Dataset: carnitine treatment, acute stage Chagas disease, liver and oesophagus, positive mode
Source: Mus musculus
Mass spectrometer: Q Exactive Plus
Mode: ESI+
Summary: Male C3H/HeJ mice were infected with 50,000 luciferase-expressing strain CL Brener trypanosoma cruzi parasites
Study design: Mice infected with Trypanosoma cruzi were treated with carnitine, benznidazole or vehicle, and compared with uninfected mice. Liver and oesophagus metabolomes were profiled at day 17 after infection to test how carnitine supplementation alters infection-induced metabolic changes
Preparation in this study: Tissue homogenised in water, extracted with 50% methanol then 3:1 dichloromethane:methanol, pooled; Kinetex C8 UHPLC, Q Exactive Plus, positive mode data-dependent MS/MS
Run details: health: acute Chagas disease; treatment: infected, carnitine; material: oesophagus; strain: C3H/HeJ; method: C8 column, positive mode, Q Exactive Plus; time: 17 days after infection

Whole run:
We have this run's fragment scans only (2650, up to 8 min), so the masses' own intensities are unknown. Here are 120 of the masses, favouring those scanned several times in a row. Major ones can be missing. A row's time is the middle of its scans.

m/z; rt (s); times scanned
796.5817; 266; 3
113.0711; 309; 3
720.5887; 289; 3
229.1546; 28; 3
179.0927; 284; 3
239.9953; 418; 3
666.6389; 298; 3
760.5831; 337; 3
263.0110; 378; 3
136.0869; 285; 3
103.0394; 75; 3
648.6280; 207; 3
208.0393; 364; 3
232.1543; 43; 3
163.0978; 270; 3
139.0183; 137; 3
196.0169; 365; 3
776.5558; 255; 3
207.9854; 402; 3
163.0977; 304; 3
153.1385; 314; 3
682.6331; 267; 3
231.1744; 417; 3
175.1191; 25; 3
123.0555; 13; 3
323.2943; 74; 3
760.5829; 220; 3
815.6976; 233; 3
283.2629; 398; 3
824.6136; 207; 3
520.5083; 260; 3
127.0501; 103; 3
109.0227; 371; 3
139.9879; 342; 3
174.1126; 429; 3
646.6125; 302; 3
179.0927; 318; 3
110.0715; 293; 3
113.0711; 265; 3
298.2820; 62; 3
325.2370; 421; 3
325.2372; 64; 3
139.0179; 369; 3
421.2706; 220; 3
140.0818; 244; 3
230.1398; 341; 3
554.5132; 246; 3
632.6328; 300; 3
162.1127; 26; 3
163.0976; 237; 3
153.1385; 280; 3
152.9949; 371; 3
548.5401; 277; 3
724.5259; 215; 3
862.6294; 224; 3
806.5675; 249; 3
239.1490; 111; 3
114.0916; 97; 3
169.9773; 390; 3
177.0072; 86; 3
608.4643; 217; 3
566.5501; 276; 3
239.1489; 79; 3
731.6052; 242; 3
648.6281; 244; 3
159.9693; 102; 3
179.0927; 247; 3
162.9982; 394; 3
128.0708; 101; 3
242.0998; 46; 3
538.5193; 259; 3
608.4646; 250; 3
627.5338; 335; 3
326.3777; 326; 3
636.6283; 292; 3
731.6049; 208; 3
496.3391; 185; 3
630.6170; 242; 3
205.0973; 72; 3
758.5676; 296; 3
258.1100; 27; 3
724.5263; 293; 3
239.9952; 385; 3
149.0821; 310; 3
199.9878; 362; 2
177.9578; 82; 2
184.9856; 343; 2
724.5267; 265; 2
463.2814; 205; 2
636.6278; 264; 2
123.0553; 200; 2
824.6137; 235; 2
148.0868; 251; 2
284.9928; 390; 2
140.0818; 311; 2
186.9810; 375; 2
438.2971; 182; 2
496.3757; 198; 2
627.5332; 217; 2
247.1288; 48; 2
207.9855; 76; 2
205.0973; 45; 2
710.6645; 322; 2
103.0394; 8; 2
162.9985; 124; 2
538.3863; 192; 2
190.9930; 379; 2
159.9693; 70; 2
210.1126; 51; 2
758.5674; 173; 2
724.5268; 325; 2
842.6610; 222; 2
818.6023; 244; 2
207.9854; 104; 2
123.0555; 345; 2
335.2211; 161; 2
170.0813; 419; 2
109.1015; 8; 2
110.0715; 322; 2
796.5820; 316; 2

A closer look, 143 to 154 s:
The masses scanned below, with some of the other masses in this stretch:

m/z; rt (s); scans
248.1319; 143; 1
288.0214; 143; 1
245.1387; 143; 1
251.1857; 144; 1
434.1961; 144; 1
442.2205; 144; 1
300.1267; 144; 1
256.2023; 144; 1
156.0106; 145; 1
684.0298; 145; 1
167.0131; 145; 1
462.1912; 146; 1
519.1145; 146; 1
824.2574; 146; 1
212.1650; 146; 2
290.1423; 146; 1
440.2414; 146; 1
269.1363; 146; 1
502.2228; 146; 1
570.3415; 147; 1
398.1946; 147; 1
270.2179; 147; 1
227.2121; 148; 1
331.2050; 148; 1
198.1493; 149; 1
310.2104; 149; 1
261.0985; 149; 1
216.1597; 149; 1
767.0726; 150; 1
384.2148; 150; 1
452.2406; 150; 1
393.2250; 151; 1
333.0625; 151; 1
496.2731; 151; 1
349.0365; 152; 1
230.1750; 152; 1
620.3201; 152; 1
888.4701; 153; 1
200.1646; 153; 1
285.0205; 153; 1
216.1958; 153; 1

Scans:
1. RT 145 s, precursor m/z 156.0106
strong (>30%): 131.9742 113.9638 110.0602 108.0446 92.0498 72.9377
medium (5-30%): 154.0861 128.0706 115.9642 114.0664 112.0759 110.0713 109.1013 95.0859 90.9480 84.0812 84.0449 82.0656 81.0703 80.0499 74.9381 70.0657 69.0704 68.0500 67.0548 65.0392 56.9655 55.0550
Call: Likely formula C6H5NO2S ([M+H]+, ion C6H6NO2S+).
Peak formulas, by exact mass: 65.0392 = C5H5+ (loss of CHNO2S); 68.0500 = C4H6N+ (loss of C2O2S); 80.0499 = C5H6N+ (loss of CO2S); 84.0449 = C4H6NO+ (loss of C2OS); 92.0498 = C6H6N+ (loss of O2S); 108.0446 = C6H6NO+ (loss of OS); 113.9638 = C3NO2S+ (loss of C3H6)

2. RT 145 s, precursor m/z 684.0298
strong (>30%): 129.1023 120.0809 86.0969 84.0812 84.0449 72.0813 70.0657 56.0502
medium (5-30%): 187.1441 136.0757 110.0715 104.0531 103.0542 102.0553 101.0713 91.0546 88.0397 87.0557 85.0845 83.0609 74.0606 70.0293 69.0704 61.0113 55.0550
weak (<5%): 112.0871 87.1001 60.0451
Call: By mass alone: 120.0809 C8H10N+, 103.0542 C8H7+, 102.0553 C4H8NO2+, 101.0713 C4H9N2O+, 91.0546 C7H7+, 88.0397 C3H6NO2+, 87.0557 C3H7N2O+, 86.0969 C5H12N+, 84.0812 C5H10N+, 84.0449 C4H6NO+, 83.0609 C4H7N2+, 74.0606 C3H8NO+, 72.0813 C4H10N+, 70.0657 C4H8N+, 70.0293 C3H4NO+, 69.0704 C5H9+, 56.0502 C3H6N+, 55.0550 C4H7+. Often a marker: 120.0809 (phenylalanine immonium), 86.0969 (leucine or isoleucine immonium), 84.0812 (lysine or pipecolate immonium); isomers are possible. No formula scored well. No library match.

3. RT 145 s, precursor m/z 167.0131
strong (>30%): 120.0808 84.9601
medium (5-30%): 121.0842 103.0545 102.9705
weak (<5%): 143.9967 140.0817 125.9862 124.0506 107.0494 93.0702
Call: Reads as calcium adduct ion (CaC5H7N2O2+). A better scan would help confirm this.

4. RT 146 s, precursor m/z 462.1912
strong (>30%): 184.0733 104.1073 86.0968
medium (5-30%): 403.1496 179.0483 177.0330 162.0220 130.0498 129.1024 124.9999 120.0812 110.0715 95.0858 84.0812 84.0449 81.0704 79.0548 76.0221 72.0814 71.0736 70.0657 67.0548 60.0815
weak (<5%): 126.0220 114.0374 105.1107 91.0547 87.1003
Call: By mass alone: 130.0498 C5H8NO3+, 120.0812 C8H10N+, 104.1073 C5H14NO+, 95.0858 C7H11+, 86.0968 C5H12N+, 84.0812 C5H10N+, 84.0449 C4H6NO+, 81.0704 C6H9+, 79.0548 C6H7+, 72.0814 C4H10N+, 70.0657 C4H8N+, 67.0548 C5H7+, 60.0815 C3H10N+. Often a marker: 104.1073 (choline), 84.0449 (glutamate or glutamine fragment), 70.0657 (proline immonium); isomers are possible. No formula scored well. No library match.

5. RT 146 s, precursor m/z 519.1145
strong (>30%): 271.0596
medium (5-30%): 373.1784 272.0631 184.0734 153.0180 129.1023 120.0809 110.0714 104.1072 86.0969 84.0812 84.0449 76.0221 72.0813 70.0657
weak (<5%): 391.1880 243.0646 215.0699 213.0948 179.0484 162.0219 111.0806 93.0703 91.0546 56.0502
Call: By mass alone: 120.0809 C8H10N+, 110.0714 C5H8N3+, 104.1072 C5H14NO+, 86.0969 C5H12N+, 84.0812 C5H10N+, 84.0449 C4H6NO+, 72.0813 C4H10N+, 70.0657 C4H8N+. Often a marker: 70.0657 (proline immonium); isomers are possible. No formula scored well. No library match.

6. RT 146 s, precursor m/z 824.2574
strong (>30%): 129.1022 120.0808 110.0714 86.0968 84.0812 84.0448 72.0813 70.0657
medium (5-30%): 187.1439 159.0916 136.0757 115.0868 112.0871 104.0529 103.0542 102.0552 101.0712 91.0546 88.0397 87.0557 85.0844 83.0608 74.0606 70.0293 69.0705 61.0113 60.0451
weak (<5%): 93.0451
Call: By mass alone: 159.0916 C10H11N2+, 120.0808 C8H10N+, 115.0868 C5H11N2O+, 112.0871 C5H10N3+, 110.0714 C5H8N3+, 103.0542 C8H7+, 102.0552 C4H8NO2+, 101.0712 C4H9N2O+, 91.0546 C7H7+, 88.0397 C3H6NO2+, 87.0557 C3H7N2O+, 86.0968 C5H12N+, 84.0812 C5H10N+, 84.0448 C4H6NO+, 83.0608 C4H7N2+, 74.0606 C3H8NO+, 72.0813 C4H10N+, 70.0657 C4H8N+, 70.0293 C3H4NO+, 69.0705 C5H9+, 60.0451 C2H6NO+. Often a marker: 120.0808 (phenylalanine immonium), 110.0714 (histidine immonium), 86.0968 (leucine or isoleucine immonium); isomers are possible. No formula scored well. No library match.

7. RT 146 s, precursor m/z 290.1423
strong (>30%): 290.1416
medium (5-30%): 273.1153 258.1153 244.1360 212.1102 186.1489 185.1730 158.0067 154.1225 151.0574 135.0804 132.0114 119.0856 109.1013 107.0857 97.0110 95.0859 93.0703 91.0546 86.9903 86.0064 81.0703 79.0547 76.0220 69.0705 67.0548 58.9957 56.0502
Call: Likely formula C13H23NO4S ([M+H]+, ion C13H24NO4S+). Class: Carboxylic acids and derivatives.
Peak formulas, by exact mass: 56.0502 = C3H6N+; 58.9957 = C2H3S+; 67.0548 = C5H7+; 69.0705 = C5H9+; 76.0220 = C2H6NS+; 79.0547 = C6H7+; 81.0703 = C6H9+; 86.0064 = C3H4NS+; 86.9903 = C3H3OS+; 91.0546 = C7H7+; 93.0703 = C7H9+; 95.0859 = C7H11+; 97.0110 = C5H5S+; 107.0857 = C8H11+; 109.1013 = C8H13+; 119.0856 = C9H11+; 132.0114 = C4H6NO2S+; 135.0804 = C9H11O+; 151.0574 = C9H11S+; 154.1225 = C9H16NO+; 186.1489 = C10H20NO2+; 212.1102 = C11H18NOS+ (loss of C2H6O3); 244.1360 = C12H22NO2S+ (loss of CH2O2); 258.1153 = C12H20NO3S+ (loss of CH4O); 273.1153 = C13H21O4S+ (loss of NH3); 290.1416 = precursor
Ranked candidates for C13H23NO4S [M+H]+: 0.19 COC(=O)CCCCCCCC1NC(C(=O)O)CS1 (in silico); 0.81 other

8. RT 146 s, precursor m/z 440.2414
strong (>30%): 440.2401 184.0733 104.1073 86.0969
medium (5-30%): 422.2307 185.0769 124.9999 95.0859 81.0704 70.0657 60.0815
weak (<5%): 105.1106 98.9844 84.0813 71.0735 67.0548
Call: Tentatively the lipid PC 11:0 (C19H38NO8P, [M+H]+).
Peak formulas, by exact mass: 60.0815 = C3H10N+; 67.0548 = C5H7+; 70.0657 = C4H8N+; 81.0704 = C6H9+; 86.0969 = C5H12N+; 95.0859 = C7H11+; 104.1073 = C5H14NO+; 124.9999 = C2H6O4P+; 184.0733 = C5H15NO4P+; 422.2307 = C19H37NO7P+ (loss of H2O); 440.2401 = precursor

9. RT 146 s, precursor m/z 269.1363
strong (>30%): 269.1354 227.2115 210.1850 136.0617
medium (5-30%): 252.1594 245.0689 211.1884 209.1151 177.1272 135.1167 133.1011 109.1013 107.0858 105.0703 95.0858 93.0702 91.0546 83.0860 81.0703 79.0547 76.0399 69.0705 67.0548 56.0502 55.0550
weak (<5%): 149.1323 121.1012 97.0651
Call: By mass alone: 135.1167 C10H15+, 133.1011 C10H13+, 109.1013 C8H13+, 107.0858 C8H11+, 105.0703 C8H9+, 95.0858 C7H11+, 93.0702 C7H9+, 91.0546 C7H7+, 83.0860 C6H11+, 81.0703 C6H9+, 79.0547 C6H7+, 76.0399 C2H6NO2+, 69.0705 C5H9+, 67.0548 C5H7+, 56.0502 C3H6N+, 55.0550 C4H7+. No formula scored well. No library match.

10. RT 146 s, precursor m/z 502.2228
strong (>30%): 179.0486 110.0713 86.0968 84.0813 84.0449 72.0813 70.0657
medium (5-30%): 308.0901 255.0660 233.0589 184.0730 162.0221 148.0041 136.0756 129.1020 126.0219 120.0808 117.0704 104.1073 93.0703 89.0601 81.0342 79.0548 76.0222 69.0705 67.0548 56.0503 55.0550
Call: Ion formula probably C22H36N3O8S+.
Peak formulas, by exact mass: 55.0550 = C4H7+; 56.0503 = C3H6N+; 67.0548 = C5H7+; 69.0705 = C5H9+; 70.0657 = C4H8N+; 72.0813 = C4H10N+; 76.0222 = C2H6NS+; 79.0548 = C6H7+; 81.0342 = C5H5O+; 84.0449 = C4H6NO+; 84.0813 = C5H10N+; 86.0968 = C5H12N+; 89.0601 = C4H9O2+; 93.0703 = C7H9+; 104.1073 = C5H14NO+; 110.0713 = C5H8N3+; 117.0704 = C9H9+; 120.0808 = C8H10N+; 126.0219 = C2H8NO3S+; 129.1020 = C6H13N2O+; 136.0756 = C8H10NO+; 162.0221 = C5H8NO3S+

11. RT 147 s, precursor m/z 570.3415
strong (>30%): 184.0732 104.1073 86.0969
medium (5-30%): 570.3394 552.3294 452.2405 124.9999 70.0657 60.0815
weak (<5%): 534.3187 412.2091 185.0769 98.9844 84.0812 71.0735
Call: Tentatively the lipid LPC 18:1;O3 (C26H52NO10P, [M+H]+).
Peak formulas, by exact mass: 60.0815 = C3H10N+; 70.0657 = C4H8N+; 84.0812 = C5H10N+; 86.0969 = C5H12N+; 104.1073 = C5H14NO+; 124.9999 = C2H6O4P+; 184.0732 = C5H15NO4P+; 452.2405 = C20H39NO8P+; 534.3187 = C26H49NO8P+ (loss of 2 H2O); 552.3294 = C26H51NO9P+ (loss of H2O); 570.3394 = precursor

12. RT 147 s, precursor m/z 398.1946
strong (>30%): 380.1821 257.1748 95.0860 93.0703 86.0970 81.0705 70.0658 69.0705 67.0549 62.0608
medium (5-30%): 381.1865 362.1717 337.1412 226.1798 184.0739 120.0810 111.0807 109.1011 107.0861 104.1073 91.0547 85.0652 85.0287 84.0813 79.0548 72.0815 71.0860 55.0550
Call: By mass alone: 120.0810 C8H10N+, 109.1011 C8H13+, 107.0861 C8H11+, 104.1073 C5H14NO+, 95.0860 C7H11+, 93.0703 C7H9+, 91.0547 C7H7+, 86.0970 C5H12N+, 85.0652 C5H9O+, 85.0287 C4H5O2+, 84.0813 C5H10N+, 81.0705 C6H9+, 79.0548 C6H7+, 72.0815 C4H10N+, 71.0860 C5H11+, 70.0658 C4H8N+, 69.0705 C5H9+, 67.0549 C5H7+, 62.0608 C2H8NO+, 55.0550 C4H7+. Often a marker: 120.0810 (phenylalanine immonium), 91.0547 (benzyl or tropylium), 84.0813 (lysine or pipecolate immonium); isomers are possible. Tentative formulas, best first: C16H33NO8P+, score 0.21. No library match.

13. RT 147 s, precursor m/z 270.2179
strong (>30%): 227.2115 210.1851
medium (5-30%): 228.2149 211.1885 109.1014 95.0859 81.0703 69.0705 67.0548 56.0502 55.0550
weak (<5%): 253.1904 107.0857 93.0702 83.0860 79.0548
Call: Likely formula C14H27N3O2 ([M+H]+, ion C14H28N3O2+).
Peak formulas, by exact mass: 55.0550 = C4H7+; 56.0502 = C3H6N+; 67.0548 = C5H7+; 69.0705 = C5H9+; 81.0703 = C6H9+; 83.0860 = C6H11+; 93.0702 = C7H9+; 95.0859 = C7H11+; 109.1014 = C8H13+; 210.1851 = C13H24NO+ (loss of CH4N2O); 227.2115 = C13H27N2O+ (loss of HNCO)

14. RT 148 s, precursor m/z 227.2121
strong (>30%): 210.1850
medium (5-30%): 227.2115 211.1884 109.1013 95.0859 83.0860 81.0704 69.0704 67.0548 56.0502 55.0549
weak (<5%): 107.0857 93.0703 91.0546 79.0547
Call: Ion formula C13H27N2O+; adduct and structure open.
Peak formulas, by exact mass: 55.0549 = C4H7+; 56.0502 = C3H6N+; 67.0548 = C5H7+; 69.0704 = C5H9+; 79.0547 = C6H7+; 81.0704 = C6H9+; 83.0860 = C6H11+; 93.0703 = C7H9+; 95.0859 = C7H11+; 107.0857 = C8H11+; 109.1013 = C8H13+; 210.1850 = C13H24NO+ (loss of NH3); 227.2115 = precursor

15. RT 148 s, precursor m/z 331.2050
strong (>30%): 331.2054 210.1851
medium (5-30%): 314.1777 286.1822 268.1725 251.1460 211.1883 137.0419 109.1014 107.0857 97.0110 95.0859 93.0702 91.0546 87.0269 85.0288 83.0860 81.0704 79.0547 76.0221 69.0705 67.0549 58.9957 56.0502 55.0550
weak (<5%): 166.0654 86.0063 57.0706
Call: Likely formula C16H30N2O3S ([M+H]+, ion C16H31N2O3S+). A better scan would help confirm this.
Peak formulas, by exact mass: 55.0550 = C4H7+; 56.0502 = C3H6N+; 57.0706 = C4H9+; 58.9957 = C2H3S+; 67.0549 = C5H7+; 69.0705 = C5H9+; 76.0221 = C2H6NS+; 79.0547 = C6H7+; 81.0704 = C6H9+; 83.0860 = C6H11+; 85.0288 = C4H5O2+; 86.0063 = C3H4NS+; 87.0269 = C4H7S+; 91.0546 = C7H7+; 93.0702 = C7H9+; 95.0859 = C7H11+; 97.0110 = C5H5S+; 107.0857 = C8H11+; 109.1014 = C8H13+; 137.0419 = C8H9S+; 210.1851 = C13H24NO+; 251.1460 = C15H23OS+; 268.1725 = C15H26NOS+ (loss of CH5NO2); 314.1777 = C16H28NO3S+ (loss of NH3); 331.2054 = precursor

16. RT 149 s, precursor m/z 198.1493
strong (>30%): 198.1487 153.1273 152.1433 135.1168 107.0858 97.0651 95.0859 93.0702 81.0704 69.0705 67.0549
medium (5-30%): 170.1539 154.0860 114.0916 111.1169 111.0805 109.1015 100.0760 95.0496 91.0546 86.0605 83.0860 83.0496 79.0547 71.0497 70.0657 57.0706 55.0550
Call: Ion formula C11H20NO2+; adduct and structure open.
Peak formulas, by exact mass: 55.0550 = C4H7+; 57.0706 = C4H9+; 67.0549 = C5H7+; 69.0705 = C5H9+; 70.0657 = C4H8N+; 71.0497 = C4H7O+; 79.0547 = C6H7+; 81.0704 = C6H9+; 83.0496 = C5H7O+; 83.0860 = C6H11+; 86.0605 = C4H8NO+; 91.0546 = C7H7+; 93.0702 = C7H9+; 95.0496 = C6H7O+; 95.0859 = C7H11+; 97.0651 = C6H9O+; 100.0760 = C5H10NO+ (loss of C6H10O); 107.0858 = C8H11+ (loss of C3H9NO2); 109.1015 = C8H13+ (loss of C3H7NO2); 111.0805 = C7H11O+ (loss of C4H9NO); 111.1169 = C8H15+ (loss of C3H5NO2); 114.0916 = C6H12NO+ (loss of C5H8O); 135.1168 = C10H15+ (loss of CH5NO2); 152.1433 = C10H18N+ (loss of CH2O2); 153.1273 = C10H17O+ (loss of CH3NO); 154.0860 = C8H12NO2+ (loss of C3H8); 170.1539 = C10H20NO+ (loss of CO); 198.1487 = precursor

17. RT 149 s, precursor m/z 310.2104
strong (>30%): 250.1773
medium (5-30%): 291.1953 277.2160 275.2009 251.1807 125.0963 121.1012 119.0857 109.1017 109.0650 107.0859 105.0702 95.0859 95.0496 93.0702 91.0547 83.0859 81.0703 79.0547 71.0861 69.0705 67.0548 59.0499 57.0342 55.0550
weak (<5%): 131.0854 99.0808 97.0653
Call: By mass alone: 109.1017 C8H13+, 107.0859 C8H11+, 105.0702 C8H9+, 95.0859 C7H11+, 95.0496 C6H7O+, 93.0702 C7H9+, 91.0547 C7H7+, 83.0859 C6H11+, 81.0703 C6H9+, 79.0547 C6H7+, 71.0861 C5H11+, 69.0705 C5H9+, 67.0548 C5H7+, 59.0499 C3H7O+, 57.0342 C3H5O+, 55.0550 C4H7+. No formula scored well. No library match.

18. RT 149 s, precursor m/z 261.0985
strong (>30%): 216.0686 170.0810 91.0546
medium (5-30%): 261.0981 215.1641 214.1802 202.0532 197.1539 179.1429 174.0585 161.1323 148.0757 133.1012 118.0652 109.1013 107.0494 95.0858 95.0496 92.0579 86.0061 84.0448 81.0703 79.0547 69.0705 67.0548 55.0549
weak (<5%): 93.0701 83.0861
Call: Tentatively Benznidazole, O=C(Cn1ccnc1[N+](=O)[O-])NCc1ccccc1 (C12H12N4O3, [M+H]+). A better scan would help confirm this.
Peak formulas, by exact mass: 55.0549 = C4H7+; 67.0548 = C5H7+; 69.0705 = C5H9+; 79.0547 = C6H7+; 81.0703 = C6H9+; 84.0448 = C4H6NO+; 91.0546 = C7H7+; 93.0701 = C7H9+; 95.0496 = C6H7O+; 107.0494 = C7H7O+; 118.0652 = C8H8N+; 133.1012 = C10H13+; 148.0757 = C9H10NO+; 261.0981 = precursor
Ranked candidates for C12H12N4O3 [M+H]+: 0.63 Benznidazole, O=C(Cn1ccnc1[N+](=O)[O-])NCc1ccccc1; 0.37 other

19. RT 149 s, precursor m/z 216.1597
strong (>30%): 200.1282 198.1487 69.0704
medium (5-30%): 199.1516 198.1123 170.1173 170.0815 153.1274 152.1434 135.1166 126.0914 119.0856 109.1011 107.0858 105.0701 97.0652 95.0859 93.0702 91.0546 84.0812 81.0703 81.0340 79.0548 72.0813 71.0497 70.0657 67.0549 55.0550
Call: Ion formula C11H22NO3+; adduct and structure open.
Peak formulas, by exact mass: 55.0550 = C4H7+; 67.0549 = C5H7+; 69.0704 = C5H9+; 70.0657 = C4H8N+; 71.0497 = C4H7O+; 72.0813 = C4H10N+; 79.0548 = C6H7+; 81.0340 = C5H5O+; 81.0703 = C6H9+; 84.0812 = C5H10N+; 91.0546 = C7H7+; 93.0702 = C7H9+; 95.0859 = C7H11+; 97.0652 = C6H9O+; 105.0701 = C8H9+; 107.0858 = C8H11+; 109.1011 = C8H13+; 119.0856 = C9H11+; 126.0914 = C7H12NO+ (loss of C4H10O2); 135.1166 = C10H15+; 152.1434 = C10H18N+ (loss of CH2O2 + H2O); 153.1274 = C10H17O+ (loss of CH5NO2); 170.1173 = C9H16NO2+ (loss of C2H6O); 198.1487 = C11H20NO2+ (loss of H2O); 200.1282 = C10H18NO3+ (loss of CH4)
Ranked candidates for C11H18O3 [M+NH4]+: 0.10 CC12CCC(C(=O)O)(CC1O)C2(C)C; 0.90 other

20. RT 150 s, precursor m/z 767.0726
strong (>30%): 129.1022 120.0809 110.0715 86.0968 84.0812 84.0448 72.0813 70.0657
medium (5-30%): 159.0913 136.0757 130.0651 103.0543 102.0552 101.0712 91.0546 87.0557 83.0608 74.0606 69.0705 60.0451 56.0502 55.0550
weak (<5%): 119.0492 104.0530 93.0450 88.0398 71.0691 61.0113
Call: By mass alone: 159.0913 C10H11N2+, 130.0651 C9H8N+, 120.0809 C8H10N+, 103.0543 C8H7+, 102.0552 C4H8NO2+, 101.0712 C4H9N2O+, 91.0546 C7H7+, 87.0557 C3H7N2O+, 86.0968 C5H12N+, 84.0812 C5H10N+, 84.0448 C4H6NO+, 83.0608 C4H7N2+, 74.0606 C3H8NO+, 72.0813 C4H10N+, 70.0657 C4H8N+, 69.0705 C5H9+, 60.0451 C2H6NO+, 56.0502 C3H6N+, 55.0550 C4H7+. Often a marker: 120.0809 (phenylalanine immonium), 86.0968 (leucine or isoleucine immonium), 84.0812 (lysine or pipecolate immonium); isomers are possible. No formula scored well. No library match.

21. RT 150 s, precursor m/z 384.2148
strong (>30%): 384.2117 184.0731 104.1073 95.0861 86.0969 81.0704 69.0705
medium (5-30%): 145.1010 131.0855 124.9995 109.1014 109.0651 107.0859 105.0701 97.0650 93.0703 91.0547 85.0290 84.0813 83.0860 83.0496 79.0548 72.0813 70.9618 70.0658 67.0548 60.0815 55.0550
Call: Tentatively the lipid LPC 8:0 (C16H34NO7P, [M+H]+).
Peak formulas, by exact mass: 55.0550 = C4H7+; 60.0815 = C3H10N+; 67.0548 = C5H7+; 69.0705 = C5H9+; 70.0658 = C4H8N+; 72.0813 = C4H10N+; 79.0548 = C6H7+; 81.0704 = C6H9+; 83.0496 = C5H7O+; 83.0860 = C6H11+; 84.0813 = C5H10N+; 85.0290 = C4H5O2+; 86.0969 = C5H12N+; 91.0547 = C7H7+; 93.0703 = C7H9+; 95.0861 = C7H11+; 97.0650 = C6H9O+; 104.1073 = C5H14NO+; 105.0701 = C8H9+; 107.0859 = C8H11+; 109.0651 = C7H9O+; 109.1014 = C8H13+; 124.9995 = C2H6O4P+; 131.0855 = C10H11+; 145.1010 = C11H13+; 184.0731 = C5H15NO4P+; 384.2117 = precursor

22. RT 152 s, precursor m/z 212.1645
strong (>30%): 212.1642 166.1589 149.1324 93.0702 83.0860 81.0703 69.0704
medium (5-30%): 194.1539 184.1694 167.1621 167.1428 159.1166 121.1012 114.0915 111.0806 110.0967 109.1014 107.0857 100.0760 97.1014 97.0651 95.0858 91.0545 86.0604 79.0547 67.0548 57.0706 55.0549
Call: Level 3: related to the [M+H-H2O]+ ion of Dodecanedioic acid, O=C(O)CCCCCCCCCCC(=O)O, with +HN -O (-0.9840 Da). Ion formula C12H22NO2+. Suggests O replaced by NH (such as acid to amide). The link is tentative.
Peak formulas, by exact mass: 55.0549 = C4H7+; 57.0706 = C4H9+; 67.0548 = C5H7+; 69.0704 = C5H9+; 79.0547 = C6H7+; 81.0703 = C6H9+; 83.0860 = C6H11+; 91.0545 = C7H7+; 93.0702 = C7H9+; 95.0858 = C7H11+; 97.0651 = C6H9O+; 97.1014 = C7H13+; 107.0857 = C8H11+; 109.1014 = C8H13+; 110.0967 = C7H12N+; 111.0806 = C7H11O+; 114.0915 = C6H12NO+ (loss of C6H10O); 121.1012 = C9H13+ (loss of C3H9NO2); 149.1324 = C11H17+ (loss of CH5NO2); 159.1166 = C12H15+ (loss of 2 H2O + NH3); 166.1589 = C11H20N+ (loss of CH2O2); 167.1428 = C11H19O+ (loss of CH3NO); 212.1642 = precursor

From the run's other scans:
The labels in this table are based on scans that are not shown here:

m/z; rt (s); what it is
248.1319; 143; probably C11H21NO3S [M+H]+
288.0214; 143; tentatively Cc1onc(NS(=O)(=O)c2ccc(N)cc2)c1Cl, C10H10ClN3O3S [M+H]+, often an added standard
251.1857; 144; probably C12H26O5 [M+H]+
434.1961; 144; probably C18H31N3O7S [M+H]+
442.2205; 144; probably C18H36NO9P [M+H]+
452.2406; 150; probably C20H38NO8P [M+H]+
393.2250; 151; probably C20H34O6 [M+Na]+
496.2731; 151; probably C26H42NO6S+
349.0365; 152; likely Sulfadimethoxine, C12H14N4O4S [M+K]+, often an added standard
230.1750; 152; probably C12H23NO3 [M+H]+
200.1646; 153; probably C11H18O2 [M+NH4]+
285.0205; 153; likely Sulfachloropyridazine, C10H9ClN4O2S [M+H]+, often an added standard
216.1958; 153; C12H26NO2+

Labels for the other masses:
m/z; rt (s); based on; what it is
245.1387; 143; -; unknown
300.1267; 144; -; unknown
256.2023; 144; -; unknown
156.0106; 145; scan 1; probably C6H5NO2S [M+H]+
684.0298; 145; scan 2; unknown
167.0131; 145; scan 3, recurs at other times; probably a calcium adduct ion (perhaps background, or a peak's tail)
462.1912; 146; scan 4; unknown
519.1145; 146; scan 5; unknown
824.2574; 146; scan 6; unknown
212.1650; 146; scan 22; C12H22NO2+
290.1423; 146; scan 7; probably C13H23NO4S [M+H]+
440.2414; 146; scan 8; tentatively PC 11:0, C19H38NO8P [M+H]+
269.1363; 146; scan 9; unknown
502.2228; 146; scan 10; tentatively C22H36N3O8S+
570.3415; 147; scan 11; tentatively LPC 18:1;O3, C26H52NO10P [M+H]+
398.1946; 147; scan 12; unknown
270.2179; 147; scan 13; probably C14H27N3O2 [M+H]+
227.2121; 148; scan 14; C13H27N2O+
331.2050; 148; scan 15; probably C16H30N2O3S [M+H]+
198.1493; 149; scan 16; C11H20NO2+
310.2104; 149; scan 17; unknown
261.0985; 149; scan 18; tentatively Benznidazole, C12H12N4O3 [M+H]+
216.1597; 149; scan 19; C11H22NO3+
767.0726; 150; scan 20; unknown
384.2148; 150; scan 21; tentatively LPC 8:0, C16H34NO7P [M+H]+
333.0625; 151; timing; probably [M+Na]+ of the molecule that gives 349.0365 (likely Sulfadimethoxine), often an added standard
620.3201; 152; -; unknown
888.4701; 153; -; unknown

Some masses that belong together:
- At 152 s, 2 masses probably come from one molecule, likely Sulfadimethoxine (C12H14N4O4S), often an added standard: 349.0365 [M+K]+ and 333.0625 [M+Na]+.